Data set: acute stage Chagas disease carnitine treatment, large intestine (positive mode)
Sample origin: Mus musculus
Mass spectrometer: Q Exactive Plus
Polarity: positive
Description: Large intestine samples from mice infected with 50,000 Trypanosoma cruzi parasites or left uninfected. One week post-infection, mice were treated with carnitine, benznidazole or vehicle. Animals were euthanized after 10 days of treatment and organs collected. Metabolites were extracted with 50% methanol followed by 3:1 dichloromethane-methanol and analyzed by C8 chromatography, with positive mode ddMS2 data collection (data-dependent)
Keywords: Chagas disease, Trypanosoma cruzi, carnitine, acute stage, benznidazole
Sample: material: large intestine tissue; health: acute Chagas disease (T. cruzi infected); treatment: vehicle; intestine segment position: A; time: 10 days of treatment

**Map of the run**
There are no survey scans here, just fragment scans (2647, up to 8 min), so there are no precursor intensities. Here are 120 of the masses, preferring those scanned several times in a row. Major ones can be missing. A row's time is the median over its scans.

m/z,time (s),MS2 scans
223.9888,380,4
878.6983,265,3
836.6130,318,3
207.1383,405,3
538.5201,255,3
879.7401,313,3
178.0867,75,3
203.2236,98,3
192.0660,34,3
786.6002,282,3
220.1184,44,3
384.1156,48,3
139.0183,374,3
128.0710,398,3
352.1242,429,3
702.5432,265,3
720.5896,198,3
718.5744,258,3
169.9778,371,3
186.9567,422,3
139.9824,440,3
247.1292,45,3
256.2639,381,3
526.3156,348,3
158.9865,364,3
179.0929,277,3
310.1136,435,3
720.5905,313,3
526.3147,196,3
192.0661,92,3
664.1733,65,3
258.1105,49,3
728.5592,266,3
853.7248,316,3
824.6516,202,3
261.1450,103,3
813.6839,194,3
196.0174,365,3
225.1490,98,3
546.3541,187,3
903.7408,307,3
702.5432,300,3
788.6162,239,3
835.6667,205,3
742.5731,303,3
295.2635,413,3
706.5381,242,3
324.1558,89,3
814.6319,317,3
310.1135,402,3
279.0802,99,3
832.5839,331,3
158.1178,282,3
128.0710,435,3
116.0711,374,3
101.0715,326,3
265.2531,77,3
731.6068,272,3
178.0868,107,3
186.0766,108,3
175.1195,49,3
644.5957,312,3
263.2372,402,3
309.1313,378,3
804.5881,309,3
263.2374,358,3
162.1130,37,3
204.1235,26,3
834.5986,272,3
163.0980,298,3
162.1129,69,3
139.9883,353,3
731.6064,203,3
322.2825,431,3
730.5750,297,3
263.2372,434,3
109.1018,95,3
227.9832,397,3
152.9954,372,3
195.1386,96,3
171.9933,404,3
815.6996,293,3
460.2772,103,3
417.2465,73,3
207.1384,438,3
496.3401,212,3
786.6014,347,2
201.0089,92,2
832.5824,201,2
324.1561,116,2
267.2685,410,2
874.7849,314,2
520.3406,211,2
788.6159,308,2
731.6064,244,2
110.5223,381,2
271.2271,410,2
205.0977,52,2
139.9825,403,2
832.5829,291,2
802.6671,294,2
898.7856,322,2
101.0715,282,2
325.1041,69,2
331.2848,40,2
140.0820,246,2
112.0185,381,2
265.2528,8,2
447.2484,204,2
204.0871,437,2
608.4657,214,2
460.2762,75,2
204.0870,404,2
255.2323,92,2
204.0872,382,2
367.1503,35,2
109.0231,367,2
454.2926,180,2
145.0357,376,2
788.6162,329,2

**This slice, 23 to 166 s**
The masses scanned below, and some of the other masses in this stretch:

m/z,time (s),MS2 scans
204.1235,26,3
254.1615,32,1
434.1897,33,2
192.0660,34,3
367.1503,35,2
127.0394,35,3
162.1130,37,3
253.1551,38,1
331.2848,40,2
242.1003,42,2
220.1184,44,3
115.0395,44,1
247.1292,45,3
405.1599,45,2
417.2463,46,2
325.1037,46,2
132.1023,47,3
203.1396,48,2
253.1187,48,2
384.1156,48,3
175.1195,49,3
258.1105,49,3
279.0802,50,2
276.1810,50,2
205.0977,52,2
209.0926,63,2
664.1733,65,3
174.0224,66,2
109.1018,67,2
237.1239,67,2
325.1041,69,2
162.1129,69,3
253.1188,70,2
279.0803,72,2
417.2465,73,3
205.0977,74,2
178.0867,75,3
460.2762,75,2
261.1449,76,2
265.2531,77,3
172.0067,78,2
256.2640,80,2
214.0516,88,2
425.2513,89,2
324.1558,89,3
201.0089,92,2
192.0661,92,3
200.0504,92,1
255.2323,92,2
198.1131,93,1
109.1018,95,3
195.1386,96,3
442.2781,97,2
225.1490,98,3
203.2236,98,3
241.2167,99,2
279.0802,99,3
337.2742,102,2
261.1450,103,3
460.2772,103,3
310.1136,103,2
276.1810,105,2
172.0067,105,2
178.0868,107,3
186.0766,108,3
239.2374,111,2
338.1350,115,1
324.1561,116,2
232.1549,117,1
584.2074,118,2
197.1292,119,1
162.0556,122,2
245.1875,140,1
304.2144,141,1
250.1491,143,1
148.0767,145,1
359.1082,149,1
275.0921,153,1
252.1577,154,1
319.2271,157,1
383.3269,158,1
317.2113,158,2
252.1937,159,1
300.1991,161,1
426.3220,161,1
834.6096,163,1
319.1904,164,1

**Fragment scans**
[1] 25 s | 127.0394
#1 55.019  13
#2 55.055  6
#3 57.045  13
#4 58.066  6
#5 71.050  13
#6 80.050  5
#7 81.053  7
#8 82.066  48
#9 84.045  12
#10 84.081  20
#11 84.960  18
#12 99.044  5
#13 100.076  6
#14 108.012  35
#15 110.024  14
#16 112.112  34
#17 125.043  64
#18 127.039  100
Small ions: 99.044 C5H7O2+, 71.050 C4H7O+, 57.045 C2H5N2+, 55.055 C4H7+, 55.019 C3H3O+. No formula scored well. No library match.

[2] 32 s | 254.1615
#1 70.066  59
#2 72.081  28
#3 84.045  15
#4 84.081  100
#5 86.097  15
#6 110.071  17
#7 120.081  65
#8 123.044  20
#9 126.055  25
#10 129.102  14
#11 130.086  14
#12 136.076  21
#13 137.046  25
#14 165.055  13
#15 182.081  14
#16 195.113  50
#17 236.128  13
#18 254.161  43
The ion is best explained as C11H20N5O2+.
Assigned peaks:
  70.066 C4H8N+
  72.081 C4H10N+
  84.045 C4H6NO+
  84.081 C5H10N+
  86.097 C5H12N+
  110.071 C5H8N3+
  120.081 C8H10N+
  123.044 C7H7O2+
  126.055 C6H8NO2+
  129.102 C6H13N2O+
  130.086 C6H12NO2+
  136.076 C8H10NO+
  137.046 C5H5N4O+
  165.055 C7H7N3O2+•
  182.081 C7H10N4O2+•
  195.113 C10H15N2O2+ (loss of CH5N3)
  236.128 C11H16N4O2+•
  254.161 C11H20N5O2+ (precursor)

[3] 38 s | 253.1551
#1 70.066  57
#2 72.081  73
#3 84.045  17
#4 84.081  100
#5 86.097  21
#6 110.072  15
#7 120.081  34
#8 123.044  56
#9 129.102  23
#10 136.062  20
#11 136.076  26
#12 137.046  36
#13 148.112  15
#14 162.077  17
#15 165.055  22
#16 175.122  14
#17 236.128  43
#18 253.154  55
Best ion formula, uncertain: C13H21N2O3+.
Assigned peaks:
  70.066 C4H8N+
  72.081 C4H10N+
  84.045 C4H6NO+
  84.081 C5H10N+
  86.097 C5H12N+
  120.081 C8H10N+
  123.044 C7H7O2+
  129.102 C6H13N2O+
  136.076 C8H10NO+
  148.112 C10H14N+
  165.055 C9H9O3+ (loss of C4H12N2)
  236.128 C13H18NO3+ (loss of NH3)
  253.154 C13H21N2O3+ (precursor)
Chance of each structure for C13H20N2O3 [M+H]+:
  NCCCCNC(Cc1ccc(O)cc1)C(=O)O 0.48
  N-(4-aminobutyl)-3-(3,4-dihydroxyphenyl)propanimidic acid, NCCCCNC(=O)CCc1ccc(O)c(O)c1 0.06
  NCCCCNC(=O)C(O)Cc1ccc(O)cc1 (in silico) 0.05
  other 0.41

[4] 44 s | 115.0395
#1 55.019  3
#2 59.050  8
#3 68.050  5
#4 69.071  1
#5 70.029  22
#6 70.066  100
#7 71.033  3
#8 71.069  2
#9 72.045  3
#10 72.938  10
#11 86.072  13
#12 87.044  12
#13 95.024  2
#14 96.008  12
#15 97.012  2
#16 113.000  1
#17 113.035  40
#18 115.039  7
Precursor loses CO to 87.044. Small ions: 87.044 C4H7O2+, 70.029 C3H4NO+, 59.050 C3H7O+. No formula scored well. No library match.

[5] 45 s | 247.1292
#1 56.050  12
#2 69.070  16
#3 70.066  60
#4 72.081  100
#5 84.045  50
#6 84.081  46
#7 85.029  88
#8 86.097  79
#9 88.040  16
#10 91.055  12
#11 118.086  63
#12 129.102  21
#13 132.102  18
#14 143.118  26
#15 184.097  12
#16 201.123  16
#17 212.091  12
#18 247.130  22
C10H19N2O5+; most likely C10H18N2O5 as [M+H]+. No structure assigned. Likely class: Carboxylic acids and derivatives.
Assigned peaks:
  56.050 C3H6N+
  69.070 C5H9+
  70.066 C4H8N+
  72.081 C4H10N+
  84.045 C4H6NO+
  84.081 C5H10N+
  85.029 C4H5O2+
  86.097 C5H12N+
  88.040 C3H6NO2+
  91.055 C7H7+
  118.086 C5H12NO2+
  129.102 C6H13N2O+
  132.102 C6H14NO2+
  143.118 C7H15N2O+
  184.097 C9H14NO3+ (loss of CH5NO2)
  201.123 C9H17N2O3+ (loss of CH2O2)
  212.091 C10H14NO4+ (loss of H2O + NH3)
  247.130 C10H19N2O5+ (precursor)
Chance of each structure for C10H18N2O5 [M+H]+:
  gamma-glutamylvaline, CC(C)C(NC(=O)CCC(N)C(=O)O)C(=O)O 0.36
  H-glu-val-oh, CC(C)C(NC(=O)C(N)CCC(=O)O)C(=O)O 0.05
  2-amino-5-[[(1S)-1-carboxybutyl]amino]-5-oxopentanoic acid, CCCC(NC(=O)CCC(N)C(=O)O)C(=O)O 0.05
  other 0.54

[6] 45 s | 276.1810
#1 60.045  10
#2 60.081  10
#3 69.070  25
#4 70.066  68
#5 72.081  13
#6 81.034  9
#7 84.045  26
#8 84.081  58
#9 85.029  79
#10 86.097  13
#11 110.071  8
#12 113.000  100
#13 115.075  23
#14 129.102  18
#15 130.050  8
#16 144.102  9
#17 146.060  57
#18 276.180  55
acylcarnitine; CAR 6:0;O; C13H25NO5; [M+H]+. The places of the oxygens and of any double bond are not determined.
Assigned peaks:
  60.045 C2H6NO+
  60.081 C3H10N+
  69.070 C5H9+
  70.066 C4H8N+
  72.081 C4H10N+
  81.034 C5H5O+
  84.045 C4H6NO+
  84.081 C5H10N+
  85.029 C4H5O2+
  86.097 C5H12N+
  115.075 C6H11O2+
  130.050 C5H8NO3+
  144.102 C7H14NO2+
  146.060 C9H8NO+
  276.180 C13H26NO5+ (precursor)

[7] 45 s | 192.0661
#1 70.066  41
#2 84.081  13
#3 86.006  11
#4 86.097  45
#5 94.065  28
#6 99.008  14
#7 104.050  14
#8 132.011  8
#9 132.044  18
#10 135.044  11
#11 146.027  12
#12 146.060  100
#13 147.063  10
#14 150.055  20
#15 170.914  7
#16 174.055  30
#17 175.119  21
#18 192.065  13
The ion is C10H10NO3+.
Assigned peaks:
  94.065 C6H8N+ (loss of C4H2O3)
  99.008 C4H3O3+ (loss of C6H7N)
  104.050 C7H6N+ (loss of C3H4O3)
  132.044 C8H6NO+ (loss of C2H4O2)
  135.044 C8H7O2+ (loss of C2H3NO)
  146.060 C9H8NO+ (loss of CH2O2)
  150.055 C8H8NO2+ (loss of C2H2O)
  174.055 C10H8NO2+ (loss of H2O)
  192.065 C10H10NO3+ (precursor)

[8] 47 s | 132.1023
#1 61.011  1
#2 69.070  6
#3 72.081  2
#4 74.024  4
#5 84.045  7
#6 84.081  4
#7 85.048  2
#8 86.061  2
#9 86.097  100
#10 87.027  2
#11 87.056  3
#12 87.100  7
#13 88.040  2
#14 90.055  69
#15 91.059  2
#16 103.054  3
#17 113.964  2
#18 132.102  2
The ion is C6H14NO2+. Likely class: Carboxylic acids and derivatives. Possibly formed in the source.
Assigned peaks:
  69.070 C5H9+ (loss of CH5NO2)
  74.024 C2H4NO2+ (loss of C4H10)
  84.045 C4H6NO+
  86.097 C5H12N+ (loss of CH2O2)
  90.055 C3H8NO2+ (loss of C3H6)
  132.102 C6H14NO2+ (precursor)

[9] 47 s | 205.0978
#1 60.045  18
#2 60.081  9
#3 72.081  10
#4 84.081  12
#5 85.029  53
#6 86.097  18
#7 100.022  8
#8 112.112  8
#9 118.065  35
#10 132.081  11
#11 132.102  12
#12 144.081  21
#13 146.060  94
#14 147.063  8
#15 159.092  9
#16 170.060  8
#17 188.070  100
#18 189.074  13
[M+H]+ of C11H12N2O2. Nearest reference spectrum Tryptophan, NC(Cc1c[nH]c2ccccc12)C(=O)O; the fit is partial, so an isomer is as likely. The isomer O=C(O)CNCc1c[nH]c2ccccc12 fits about as well.
Assigned peaks:
  118.065 C8H8N+ (loss of C3H5NO2)
  132.081 C9H10N+ (loss of C2H3NO2)
  144.081 C10H10N+ (loss of CH3NO2)
  146.060 C9H8NO+ (loss of C2H5NO)
  159.092 C10H11N2+ (loss of CH2O2)
  170.060 C11H8NO+ (loss of H2O + NH3)
  188.070 C11H10NO2+ (loss of NH3)

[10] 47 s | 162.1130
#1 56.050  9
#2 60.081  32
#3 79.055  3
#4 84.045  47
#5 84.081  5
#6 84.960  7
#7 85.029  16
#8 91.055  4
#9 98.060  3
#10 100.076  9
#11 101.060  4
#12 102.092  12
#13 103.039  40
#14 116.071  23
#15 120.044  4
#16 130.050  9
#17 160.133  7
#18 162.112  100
The ion is C7H16NO3+.
Assigned peaks:
  56.050 C3H6N+
  60.081 C3H10N+
  79.055 C6H7+
  84.045 C4H6NO+
  84.081 C5H10N+ (loss of C2H6O3)
  85.029 C4H5O2+
  91.055 C7H7+
  98.060 C5H8NO+
  100.076 C5H10NO+ (loss of C2H6O2)
  101.060 C5H9O2+ (loss of C2H7NO)
  102.092 C5H12NO+ (loss of C2H4O2)
  103.039 C4H7O3+ (loss of C3H9N)
  116.071 C5H10NO2+ (loss of C2H6O)
  162.112 C7H16NO3+ (precursor)

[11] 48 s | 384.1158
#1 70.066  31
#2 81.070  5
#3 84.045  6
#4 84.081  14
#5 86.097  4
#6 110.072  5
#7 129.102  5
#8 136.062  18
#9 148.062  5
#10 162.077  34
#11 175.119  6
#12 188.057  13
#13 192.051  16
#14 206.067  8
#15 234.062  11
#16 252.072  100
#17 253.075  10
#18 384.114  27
[M+H]+ of C14H17N5O8. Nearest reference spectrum S-N6-succinyladenosine, O=C(O)C(CC(=O)O)Nc1ncnc2c1ncn2C1OC(CO)C(O)C1O; the fit is partial, so an isomer is as likely. Compound class: Purine nucleosides.

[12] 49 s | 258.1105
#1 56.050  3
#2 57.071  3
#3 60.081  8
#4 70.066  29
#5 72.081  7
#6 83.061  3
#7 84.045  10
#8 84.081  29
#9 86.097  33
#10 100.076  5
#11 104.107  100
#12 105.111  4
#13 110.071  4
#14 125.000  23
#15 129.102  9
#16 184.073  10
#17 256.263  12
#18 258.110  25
Formula C8H20NO6P, ion [M+H]+. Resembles Glycero-3-phosphocholine (C[N+](C)(C)CCOP(=O)([O-])OCC(O)CO) but not peak for peak; possibly an isomer.
Assigned peaks:
  60.081 C3H10N+
  86.097 C5H12N+
  104.107 C5H14NO+
  125.000 C2H6O4P+
  184.073 C5H15NO4P+ (loss of C3H6O2)
  258.110 C8H21NO6P+ (precursor)

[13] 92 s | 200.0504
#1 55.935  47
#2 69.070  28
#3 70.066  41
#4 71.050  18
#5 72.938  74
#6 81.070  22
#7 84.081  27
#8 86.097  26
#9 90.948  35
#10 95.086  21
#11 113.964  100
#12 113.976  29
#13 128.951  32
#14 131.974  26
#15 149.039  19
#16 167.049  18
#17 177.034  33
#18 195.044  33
Small ions: 84.081 C5H10N+, 81.070 C6H9+, 71.050 C4H7O+, 70.066 C4H8N+, 69.070 C5H9+. No formula scored well. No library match.

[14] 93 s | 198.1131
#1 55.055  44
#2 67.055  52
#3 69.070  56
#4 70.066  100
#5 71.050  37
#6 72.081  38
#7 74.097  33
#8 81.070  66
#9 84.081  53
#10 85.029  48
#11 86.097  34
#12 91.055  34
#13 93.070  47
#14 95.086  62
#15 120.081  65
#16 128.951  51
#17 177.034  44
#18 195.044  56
The ion is C10H16NO3+.
Assigned peaks:
  55.055 C4H7+
  67.055 C5H7+
  69.070 C5H9+
  70.066 C4H8N+
  71.050 C4H7O+
  72.081 C4H10N+
  74.097 C4H12N+
  81.070 C6H9+
  84.081 C5H10N+
  85.029 C4H5O2+
  86.097 C5H12N+
  91.055 C7H7+
  93.070 C7H9+
  95.086 C7H11+
  120.081 C8H10N+ (loss of C2H6O3)
Chance of each structure for C10H12O3 [M+NH4]+:
  Coniferyl alcohol, COc1cc(C=CCO)ccc1O 0.20
  other 0.80

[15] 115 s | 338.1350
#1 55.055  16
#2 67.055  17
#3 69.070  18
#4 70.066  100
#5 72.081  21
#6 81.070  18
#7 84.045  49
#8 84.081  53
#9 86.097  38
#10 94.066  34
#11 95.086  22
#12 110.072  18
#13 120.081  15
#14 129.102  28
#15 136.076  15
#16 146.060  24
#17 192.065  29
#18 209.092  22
Precursor loses C5H7NO3 to 209.092. Ranked ion formulas (unconfirmed): C15H20N3O6+ 0.67. If right, neutral C15H19N3O6, [M+H]+. If C15H20N3O6+: peaks explained: 209.092 C10H13N2O3+, 192.065 C10H10NO3+, 146.060 C9H8NO+, 136.076 C8H10NO+, 129.102 C6H13N2O+, 120.081 C8H10N+, 110.072 C5H8N3+, 95.086 C7H11+, 94.066 C6H8N+, 86.097 C5H12N+, 84.081 C5H10N+, 84.045 C4H6NO+, 81.070 C6H9+, 72.081 C4H10N+, 70.066 C4H8N+, 69.070 C5H9+, 67.055 C5H7+, 55.055 C4H7+. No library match.

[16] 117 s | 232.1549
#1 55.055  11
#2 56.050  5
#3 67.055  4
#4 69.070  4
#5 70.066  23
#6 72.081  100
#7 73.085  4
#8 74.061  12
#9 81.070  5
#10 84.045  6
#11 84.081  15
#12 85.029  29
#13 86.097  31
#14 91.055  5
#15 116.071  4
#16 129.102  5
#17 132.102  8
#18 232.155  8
The ion is C11H22NO4+.
Assigned peaks:
  55.055 C4H7+
  56.050 C3H6N+
  69.070 C5H9+
  70.066 C4H8N+
  72.081 C4H10N+
  74.061 C3H8NO+
  81.070 C6H9+
  84.045 C4H6NO+
  84.081 C5H10N+
  85.029 C4H5O2+
  86.097 C5H12N+
  91.055 C7H7+
  132.102 C6H14NO2+
  232.155 C11H22NO4+ (precursor)

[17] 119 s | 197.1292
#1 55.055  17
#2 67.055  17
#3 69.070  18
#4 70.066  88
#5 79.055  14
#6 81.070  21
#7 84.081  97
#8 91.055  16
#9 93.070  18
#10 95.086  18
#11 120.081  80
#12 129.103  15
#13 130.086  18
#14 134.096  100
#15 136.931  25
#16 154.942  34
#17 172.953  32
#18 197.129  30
The ion is C10H17N2O2+. Possibly formed in the source.
Assigned peaks:
  55.055 C4H7+
  67.055 C5H7+
  69.070 C5H9+
  70.066 C4H8N+
  79.055 C6H7+
  81.070 C6H9+
  84.081 C5H10N+
  91.055 C7H7+
  93.070 C7H9+
  95.086 C7H11+
  120.081 C8H10N+ (loss of C2H7NO2)
  129.103 C6H13N2O+ (loss of C4H4O)
  130.086 C6H12NO2+ (loss of C4H5N)
  134.096 C9H12N+ (loss of CH5NO2)
  197.129 C10H17N2O2+ (precursor)

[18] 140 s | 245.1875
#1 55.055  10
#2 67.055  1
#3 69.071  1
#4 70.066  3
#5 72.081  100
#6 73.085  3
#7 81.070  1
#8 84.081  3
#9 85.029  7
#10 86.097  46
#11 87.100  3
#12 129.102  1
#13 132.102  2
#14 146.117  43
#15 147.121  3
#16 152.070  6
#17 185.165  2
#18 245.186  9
C12H25N2O3+; most likely C12H24N2O3 as [M+H]+. No structure assigned. Likely class: Carboxylic acids and derivatives.
Assigned peaks:
  55.055 C4H7+
  72.081 C4H10N+
  85.029 C4H5O2+
  86.097 C5H12N+
  146.117 C7H16NO2+ (loss of C5H9NO)
  245.186 C12H25N2O3+ (precursor)

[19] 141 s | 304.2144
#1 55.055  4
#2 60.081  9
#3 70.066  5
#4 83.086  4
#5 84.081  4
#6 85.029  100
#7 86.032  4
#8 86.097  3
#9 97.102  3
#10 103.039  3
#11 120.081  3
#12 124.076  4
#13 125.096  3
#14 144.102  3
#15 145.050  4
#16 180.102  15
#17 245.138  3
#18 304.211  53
The ion is C15H30NO5+. Likely class: Fatty Acyls.
Assigned peaks:
  55.055 C4H7+
  60.081 C3H10N+
  70.066 C4H8N+
  84.081 C5H10N+
  85.029 C4H5O2+
  124.076 C7H10NO+
  145.050 C6H9O4+
  304.211 C15H30NO5+ (precursor)

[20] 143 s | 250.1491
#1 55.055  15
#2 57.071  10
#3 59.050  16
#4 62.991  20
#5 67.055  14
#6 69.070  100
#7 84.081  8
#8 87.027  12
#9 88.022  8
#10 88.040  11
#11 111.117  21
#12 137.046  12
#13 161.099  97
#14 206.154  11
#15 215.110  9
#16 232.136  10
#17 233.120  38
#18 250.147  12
C11H24NO3S+; most likely C11H23NO3S as [M+H]+. No structure assigned. Likely class: Carboxylic acids and derivatives.
Assigned peaks:
  55.055 C4H7+
  57.071 C4H9+
  59.050 C3H7O+
  62.991 CH3OS+
  67.055 C5H7+
  69.070 C5H9+
  84.081 C5H10N+
  87.027 C4H7S+
  88.022 C3H6NS+
  88.040 C3H6NO2+
  111.117 C8H15+
  161.099 C8H17OS+ (loss of C3H7NO2)
  215.110 C11H19O2S+ (loss of H2O + NH3)
  232.136 C11H22NO2S+ (loss of H2O)
  233.120 C11H21O3S+ (loss of NH3)
  250.147 C11H24NO3S+ (precursor)
Chance of each structure for C11H23NO3S [M+H]+:
  2-amino-3-(8-hydroxyoctylsulfanyl)propanoic acid, NC(CSCCCCCCCCO)C(=O)O 0.12
  CCCCCC(O)CCSCC(N)C(=O)O (in silico) 0.05
  CCCCCCC(O)CSCC(N)C(=O)O (in silico) 0.03
  other 0.80

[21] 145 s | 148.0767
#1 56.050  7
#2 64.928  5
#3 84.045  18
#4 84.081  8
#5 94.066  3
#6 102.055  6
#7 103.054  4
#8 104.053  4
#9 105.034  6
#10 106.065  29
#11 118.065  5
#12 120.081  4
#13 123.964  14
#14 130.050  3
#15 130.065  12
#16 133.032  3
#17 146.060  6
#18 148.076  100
C9H10NO+; most likely C9H9NO as [M+H]+. No structure assigned.
Assigned peaks:
  56.050 C3H6N+ (loss of C6H4O)
  84.045 C4H6NO+ (loss of C5H4)
  94.066 C6H8N+ (loss of C3H2O)
  103.054 C8H7+ (loss of CH3NO)
  105.034 C7H5O+ (loss of C2H5N)
  106.065 C7H8N+ (loss of C2H2O)
  118.065 C8H8N+ (loss of CH2O)
  120.081 C8H10N+ (loss of CO)
  130.065 C9H8N+ (loss of H2O)
  148.076 C9H10NO+ (precursor)
Chance of each structure for C9H9NO [M+H]+:
  O=C1CCc2ccccc2N1 0.34
  other 0.66

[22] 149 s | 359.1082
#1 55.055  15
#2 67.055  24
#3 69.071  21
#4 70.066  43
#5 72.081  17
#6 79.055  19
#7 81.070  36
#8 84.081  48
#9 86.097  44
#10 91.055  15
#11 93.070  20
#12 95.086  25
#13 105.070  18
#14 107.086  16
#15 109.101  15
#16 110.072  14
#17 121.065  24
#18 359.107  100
Ranked ion formulas (unconfirmed): C14H19N2O9+ 0.74. If right, neutral C14H18N2O9, [M+H]+. If C14H19N2O9+: fragments: 121.065 C8H9O+, 109.101 C8H13+, 107.086 C8H11+, 105.070 C8H9+, 95.086 C7H11+, 93.070 C7H9+, 91.055 C7H7+, 86.097 C5H12N+, 84.081 C5H10N+, 81.070 C6H9+, 79.055 C6H7+, 72.081 C4H10N+, 70.066 C4H8N+, 69.071 C5H9+, 67.055 C5H7+, 55.055 C4H7+. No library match.

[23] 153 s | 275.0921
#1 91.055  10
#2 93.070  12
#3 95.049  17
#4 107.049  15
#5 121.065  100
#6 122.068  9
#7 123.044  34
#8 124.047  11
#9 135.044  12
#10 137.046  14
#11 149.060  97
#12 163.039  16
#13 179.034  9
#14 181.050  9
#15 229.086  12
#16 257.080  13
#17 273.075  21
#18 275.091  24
C15H15O5+; most likely C15H14O5 as [M+H]+. No structure assigned.
Assigned peaks:
  91.055 C7H7+
  93.070 C7H9+
  95.049 C6H7O+
  107.049 C7H7O+
  121.065 C8H9O+
  123.044 C7H7O2+
  135.044 C8H7O2+
  149.060 C9H9O2+
  163.039 C9H7O3+
  179.034 C9H7O4+ (loss of C6H8O)
  181.050 C9H9O4+ (loss of C6H6O)
  229.086 C14H13O3+ (loss of CH2O2)
  257.080 C15H13O4+ (loss of H2O)
  275.091 C15H15O5+ (precursor)
Chance of each structure for C15H14O5 [M+H]+:
  3'-Hydroxy-O-desmethylangolensin, CC(C(=O)c1ccc(O)c(O)c1O)c1ccc(O)cc1 0.18
  5'-Hydroxy-O-desmethylangolensin, CC(C(=O)c1cc(O)c(O)cc1O)c1ccc(O)cc1 0.17
  6'-Hydroxy-O-desmethylangolensin, CC(C(=O)c1c(O)cc(O)cc1O)c1ccc(O)cc1 0.05
  2,5-dihydroxy-4-[1-(4-hydroxyphenyl)ethyl]benzoic acid, CC(c1ccc(O)cc1)c1cc(O)c(C(=O)O)cc1O 0.04
  other 0.56

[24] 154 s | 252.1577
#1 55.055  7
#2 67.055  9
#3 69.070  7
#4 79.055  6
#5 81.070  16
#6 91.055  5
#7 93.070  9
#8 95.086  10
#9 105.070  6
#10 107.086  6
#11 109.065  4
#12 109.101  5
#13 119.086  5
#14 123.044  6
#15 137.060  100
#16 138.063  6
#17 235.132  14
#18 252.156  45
The ion is C12H23NNaO3+. Another ion of the same compound would help confirm this.
Assigned peaks:
  55.055 C4H7+
  67.055 C5H7+
  69.070 C5H9+
  79.055 C6H7+
  81.070 C6H9+
  91.055 C7H7+
  93.070 C7H9+
  95.086 C7H11+
  105.070 C8H9+
  107.086 C8H11+
  109.065 C7H9O+
  109.101 C8H13+
  119.086 C9H11+
  123.044 C7H7O2+
  137.060 C8H9O2+
  235.132 C12H20NaO3+ (loss of NH3)
  252.156 C12H23NNaO3+ (precursor)

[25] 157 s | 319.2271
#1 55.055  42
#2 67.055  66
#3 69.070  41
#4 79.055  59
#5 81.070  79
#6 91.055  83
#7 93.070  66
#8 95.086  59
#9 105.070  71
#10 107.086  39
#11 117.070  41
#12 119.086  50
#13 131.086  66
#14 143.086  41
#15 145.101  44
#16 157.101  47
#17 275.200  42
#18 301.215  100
The ion is C20H31O3+.
Assigned peaks:
  55.055 C4H7+
  67.055 C5H7+
  69.070 C5H9+
  79.055 C6H7+
  81.070 C6H9+
  91.055 C7H7+
  93.070 C7H9+
  95.086 C7H11+
  105.070 C8H9+
  107.086 C8H11+
  117.070 C9H9+
  119.086 C9H11+
  131.086 C10H11+
  143.086 C11H11+
  145.101 C11H13+
  157.101 C12H13+
  275.200 C18H27O2+ (loss of C2H4O)
  301.215 C20H29O2+ (loss of H2O)

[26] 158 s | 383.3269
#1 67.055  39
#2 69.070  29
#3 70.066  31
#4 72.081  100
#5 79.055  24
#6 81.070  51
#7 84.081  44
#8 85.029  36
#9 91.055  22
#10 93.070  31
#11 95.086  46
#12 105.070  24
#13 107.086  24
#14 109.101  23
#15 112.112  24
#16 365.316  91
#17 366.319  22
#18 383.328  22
C22H43N2O3+; most likely C22H42N2O3 as [M+H]+. No structure assigned.
Assigned peaks:
  67.055 C5H7+
  69.070 C5H9+
  70.066 C4H8N+
  72.081 C4H10N+
  79.055 C6H7+
  81.070 C6H9+
  84.081 C5H10N+
  85.029 C4H5O2+
  91.055 C7H7+
  93.070 C7H9+
  95.086 C7H11+
  105.070 C8H9+
  107.086 C8H11+
  109.101 C8H13+
  112.112 C7H14N+
  365.316 C22H41N2O2+ (loss of H2O)
  383.328 C22H43N2O3+ (precursor)

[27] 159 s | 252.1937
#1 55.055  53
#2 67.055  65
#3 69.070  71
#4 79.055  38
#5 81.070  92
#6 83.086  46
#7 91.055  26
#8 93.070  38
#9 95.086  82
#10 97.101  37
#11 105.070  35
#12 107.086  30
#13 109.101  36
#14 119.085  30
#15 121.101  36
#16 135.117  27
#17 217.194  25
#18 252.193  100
The ion is C13H27NNaO2+. Another ion of the same compound would help confirm this.
Assigned peaks:
  55.055 C4H7+
  67.055 C5H7+
  69.070 C5H9+
  79.055 C6H7+
  81.070 C6H9+
  83.086 C6H11+
  91.055 C7H7+
  93.070 C7H9+
  95.086 C7H11+
  97.101 C7H13+
  105.070 C8H9+
  107.086 C8H11+
  109.101 C8H13+
  119.085 C9H11+
  121.101 C9H13+
  135.117 C10H15+
  252.193 C13H27NNaO2+ (precursor)

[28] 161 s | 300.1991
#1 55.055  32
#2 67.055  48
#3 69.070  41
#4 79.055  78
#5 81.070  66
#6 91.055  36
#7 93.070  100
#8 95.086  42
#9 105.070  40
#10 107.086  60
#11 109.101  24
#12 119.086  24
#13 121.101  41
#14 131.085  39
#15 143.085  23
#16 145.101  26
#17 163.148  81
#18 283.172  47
The ion is C16H30NO2S+.
Assigned peaks:
  55.055 C4H7+
  67.055 C5H7+
  69.070 C5H9+
  79.055 C6H7+
  81.070 C6H9+
  91.055 C7H7+
  93.070 C7H9+
  95.086 C7H11+
  105.070 C8H9+
  107.086 C8H11+
  109.101 C8H13+
  119.086 C9H11+
  121.101 C9H13+
  131.085 C10H11+
  143.085 C11H11+
  145.101 C11H13+
  163.148 C12H19+
  283.172 C16H27O2S+ (loss of NH3)

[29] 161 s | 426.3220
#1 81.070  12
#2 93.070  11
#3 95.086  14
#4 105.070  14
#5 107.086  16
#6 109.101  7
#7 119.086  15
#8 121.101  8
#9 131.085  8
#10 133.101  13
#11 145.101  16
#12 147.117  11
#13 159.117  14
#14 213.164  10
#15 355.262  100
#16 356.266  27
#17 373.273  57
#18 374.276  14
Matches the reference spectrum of cholic acid. Formula C24H40O5, ion [M+NH4]+, structure OC1CCC2(C)C(C1)CC(O)C1C2CC(O)C2(C)C(C(C)CCC(=O)O)CCC12. (Steroids and steroid derivatives).
Assigned peaks:
  81.070 C6H9+
  93.070 C7H9+
  95.086 C7H11+
  105.070 C8H9+
  107.086 C8H11+
  109.101 C8H13+
  119.086 C9H11+
  121.101 C9H13+
  131.085 C10H11+
  133.101 C10H13+
  145.101 C11H13+
  147.117 C11H15+
  159.117 C12H15+
  213.164 C16H21+
  355.262 C24H35O2+
  373.273 C24H37O3+ (loss of 2 H2O + NH3)

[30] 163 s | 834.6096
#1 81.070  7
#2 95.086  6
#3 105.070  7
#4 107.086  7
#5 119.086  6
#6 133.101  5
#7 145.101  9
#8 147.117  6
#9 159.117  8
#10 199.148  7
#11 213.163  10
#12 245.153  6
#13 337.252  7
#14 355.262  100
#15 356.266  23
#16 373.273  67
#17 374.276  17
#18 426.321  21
Comes out with scan 29, and together they fit one molecule, C24H40O5, as [M+NH4]+ there and [2M+NH4]+ here. That would make the ion C48H84NO10+.
Assigned peaks:
  81.070 C6H9+
  95.086 C7H11+
  105.070 C8H9+
  107.086 C8H11+
  119.086 C9H11+
  133.101 C10H13+
  145.101 C11H13+
  147.117 C11H15+
  159.117 C12H15+
  199.148 C15H19+
  213.163 C16H21+
  245.153 C16H21O2+
  337.252 C24H33O+
  355.262 C24H35O2+
  373.273 C24H37O3+
  426.321 C24H44NO5+

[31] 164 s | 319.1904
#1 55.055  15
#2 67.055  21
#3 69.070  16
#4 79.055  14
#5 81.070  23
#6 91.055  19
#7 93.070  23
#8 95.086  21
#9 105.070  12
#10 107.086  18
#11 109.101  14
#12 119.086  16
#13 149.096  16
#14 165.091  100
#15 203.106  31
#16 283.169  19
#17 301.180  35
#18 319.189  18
C19H27O4+; most likely C19H26O4 as [M+H]+. No structure assigned.
Assigned peaks:
  55.055 C4H7+
  67.055 C5H7+
  69.070 C5H9+
  79.055 C6H7+
  81.070 C6H9+
  91.055 C7H7+
  93.070 C7H9+
  95.086 C7H11+
  105.070 C8H9+
  107.086 C8H11+
  109.101 C8H13+
  119.086 C9H11+
  149.096 C10H13O+
  165.091 C10H13O2+
  203.106 C13H15O2+
  283.169 C19H23O2+ (loss of 2 H2O)
  301.180 C19H25O3+ (loss of H2O)
  319.189 C19H27O4+ (precursor)
Chance of each structure for C19H26O4 [M+H]+:
  Cc1c(C)c2c(c(C)c1O)C=CC(C)(CCCC(C)C(=O)O)O2 (in silico) 0.12
  other 0.88

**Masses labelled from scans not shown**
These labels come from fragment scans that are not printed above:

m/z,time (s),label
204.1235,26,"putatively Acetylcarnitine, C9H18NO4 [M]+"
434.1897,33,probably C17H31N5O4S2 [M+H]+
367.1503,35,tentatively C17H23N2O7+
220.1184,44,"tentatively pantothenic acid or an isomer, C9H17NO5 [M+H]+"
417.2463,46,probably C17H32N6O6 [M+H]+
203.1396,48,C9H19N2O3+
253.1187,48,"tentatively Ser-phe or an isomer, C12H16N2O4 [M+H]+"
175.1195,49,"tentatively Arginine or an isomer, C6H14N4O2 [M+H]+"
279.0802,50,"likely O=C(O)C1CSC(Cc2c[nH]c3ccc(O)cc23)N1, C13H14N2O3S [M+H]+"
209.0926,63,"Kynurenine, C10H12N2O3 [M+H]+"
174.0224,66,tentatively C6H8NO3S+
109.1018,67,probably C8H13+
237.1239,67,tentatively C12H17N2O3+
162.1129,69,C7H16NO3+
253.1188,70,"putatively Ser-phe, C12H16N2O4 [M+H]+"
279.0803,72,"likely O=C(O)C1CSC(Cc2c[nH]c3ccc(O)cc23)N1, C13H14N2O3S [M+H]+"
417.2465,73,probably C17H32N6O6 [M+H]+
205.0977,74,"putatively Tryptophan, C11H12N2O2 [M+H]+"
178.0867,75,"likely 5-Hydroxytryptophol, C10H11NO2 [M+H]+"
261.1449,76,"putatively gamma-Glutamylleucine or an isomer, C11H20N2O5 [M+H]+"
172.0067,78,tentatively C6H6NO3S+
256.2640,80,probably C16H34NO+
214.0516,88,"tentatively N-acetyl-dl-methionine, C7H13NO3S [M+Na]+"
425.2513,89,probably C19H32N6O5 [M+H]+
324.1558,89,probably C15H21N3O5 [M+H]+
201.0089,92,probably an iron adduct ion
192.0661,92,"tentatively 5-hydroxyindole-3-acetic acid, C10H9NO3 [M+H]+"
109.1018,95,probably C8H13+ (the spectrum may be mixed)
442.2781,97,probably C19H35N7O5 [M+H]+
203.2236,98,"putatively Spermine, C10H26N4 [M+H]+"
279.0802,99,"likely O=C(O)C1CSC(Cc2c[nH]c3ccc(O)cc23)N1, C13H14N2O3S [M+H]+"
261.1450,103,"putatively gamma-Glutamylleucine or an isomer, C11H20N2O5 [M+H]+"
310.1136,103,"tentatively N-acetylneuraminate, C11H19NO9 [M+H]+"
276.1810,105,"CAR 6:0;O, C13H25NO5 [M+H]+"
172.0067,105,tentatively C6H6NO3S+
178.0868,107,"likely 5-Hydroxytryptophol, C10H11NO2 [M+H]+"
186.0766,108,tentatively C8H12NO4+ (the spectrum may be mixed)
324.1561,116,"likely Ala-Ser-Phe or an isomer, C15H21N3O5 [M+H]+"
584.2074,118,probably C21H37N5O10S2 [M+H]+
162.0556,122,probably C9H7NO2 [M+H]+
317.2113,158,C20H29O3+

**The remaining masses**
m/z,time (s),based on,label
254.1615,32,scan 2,C11H20N5O2+
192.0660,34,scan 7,C10H10NO3+
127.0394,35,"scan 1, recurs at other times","unassigned (perhaps background, or a peak's tail)"
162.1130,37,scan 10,C7H16NO3+
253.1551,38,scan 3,tentatively C13H21N2O3+
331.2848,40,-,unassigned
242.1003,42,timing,probably [M+Na]+ of the molecule that gives 220.1184 (tentatively pantothenic acid or an isomer)
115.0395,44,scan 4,unassigned
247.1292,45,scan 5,probably C10H18N2O5 [M+H]+
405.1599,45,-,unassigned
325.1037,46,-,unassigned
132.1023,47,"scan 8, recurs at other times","C6H14NO2+ (perhaps background, or a peak's tail)"
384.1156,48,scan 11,"tentatively S-N6-succinyladenosine or an isomer, C14H17N5O8 [M+H]+"
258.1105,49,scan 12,"tentatively Glycero-3-phosphocholine or an isomer, C8H20NO6P [M+H]+"
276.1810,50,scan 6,"CAR 6:0;O, C13H25NO5 [M+H]+"
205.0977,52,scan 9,"tentatively Tryptophan or an isomer, C11H12N2O2 [M+H]+"
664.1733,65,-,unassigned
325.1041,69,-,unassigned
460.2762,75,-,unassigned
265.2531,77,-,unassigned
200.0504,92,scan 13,unassigned
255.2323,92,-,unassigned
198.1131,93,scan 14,C10H16NO3+
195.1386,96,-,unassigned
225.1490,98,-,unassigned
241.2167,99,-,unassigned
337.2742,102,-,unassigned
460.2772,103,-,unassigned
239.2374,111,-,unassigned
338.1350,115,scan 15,unassigned
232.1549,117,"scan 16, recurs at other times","C11H22NO4+ (perhaps background, or a peak's tail)"
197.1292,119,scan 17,probably C10H17N2O2+
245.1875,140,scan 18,probably C12H24N2O3 [M+H]+
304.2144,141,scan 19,C15H30NO5+
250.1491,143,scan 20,probably C11H23NO3S [M+H]+
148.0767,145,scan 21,probably C9H9NO [M+H]+
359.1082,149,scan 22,unassigned
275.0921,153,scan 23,probably C15H14O5 [M+H]+
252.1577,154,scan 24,probably C12H23NNaO3+
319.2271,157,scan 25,C20H31O3+
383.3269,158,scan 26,probably C22H42N2O3 [M+H]+
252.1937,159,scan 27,probably C13H27NNaO2+
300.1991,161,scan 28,C16H30NO2S+
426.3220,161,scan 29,"putatively cholic acid, C24H40O5 [M+NH4]+"
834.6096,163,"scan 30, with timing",probably [2M+NH4]+ of the molecule that gives 426.3220 (putatively cholic acid)
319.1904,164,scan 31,probably C19H26O4 [M+H]+

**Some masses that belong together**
- At 44 s, 2 masses probably come from one molecule, tentatively pantothenic acid or an isomer (C9H17NO5): 220.1184 [M+H]+ and 242.1003 [M+Na]+.
- At 161 s, 2 masses probably come from one molecule, putatively cholic acid (C24H40O5): 426.3220 [M+NH4]+ and 834.6096 [2M+NH4]+.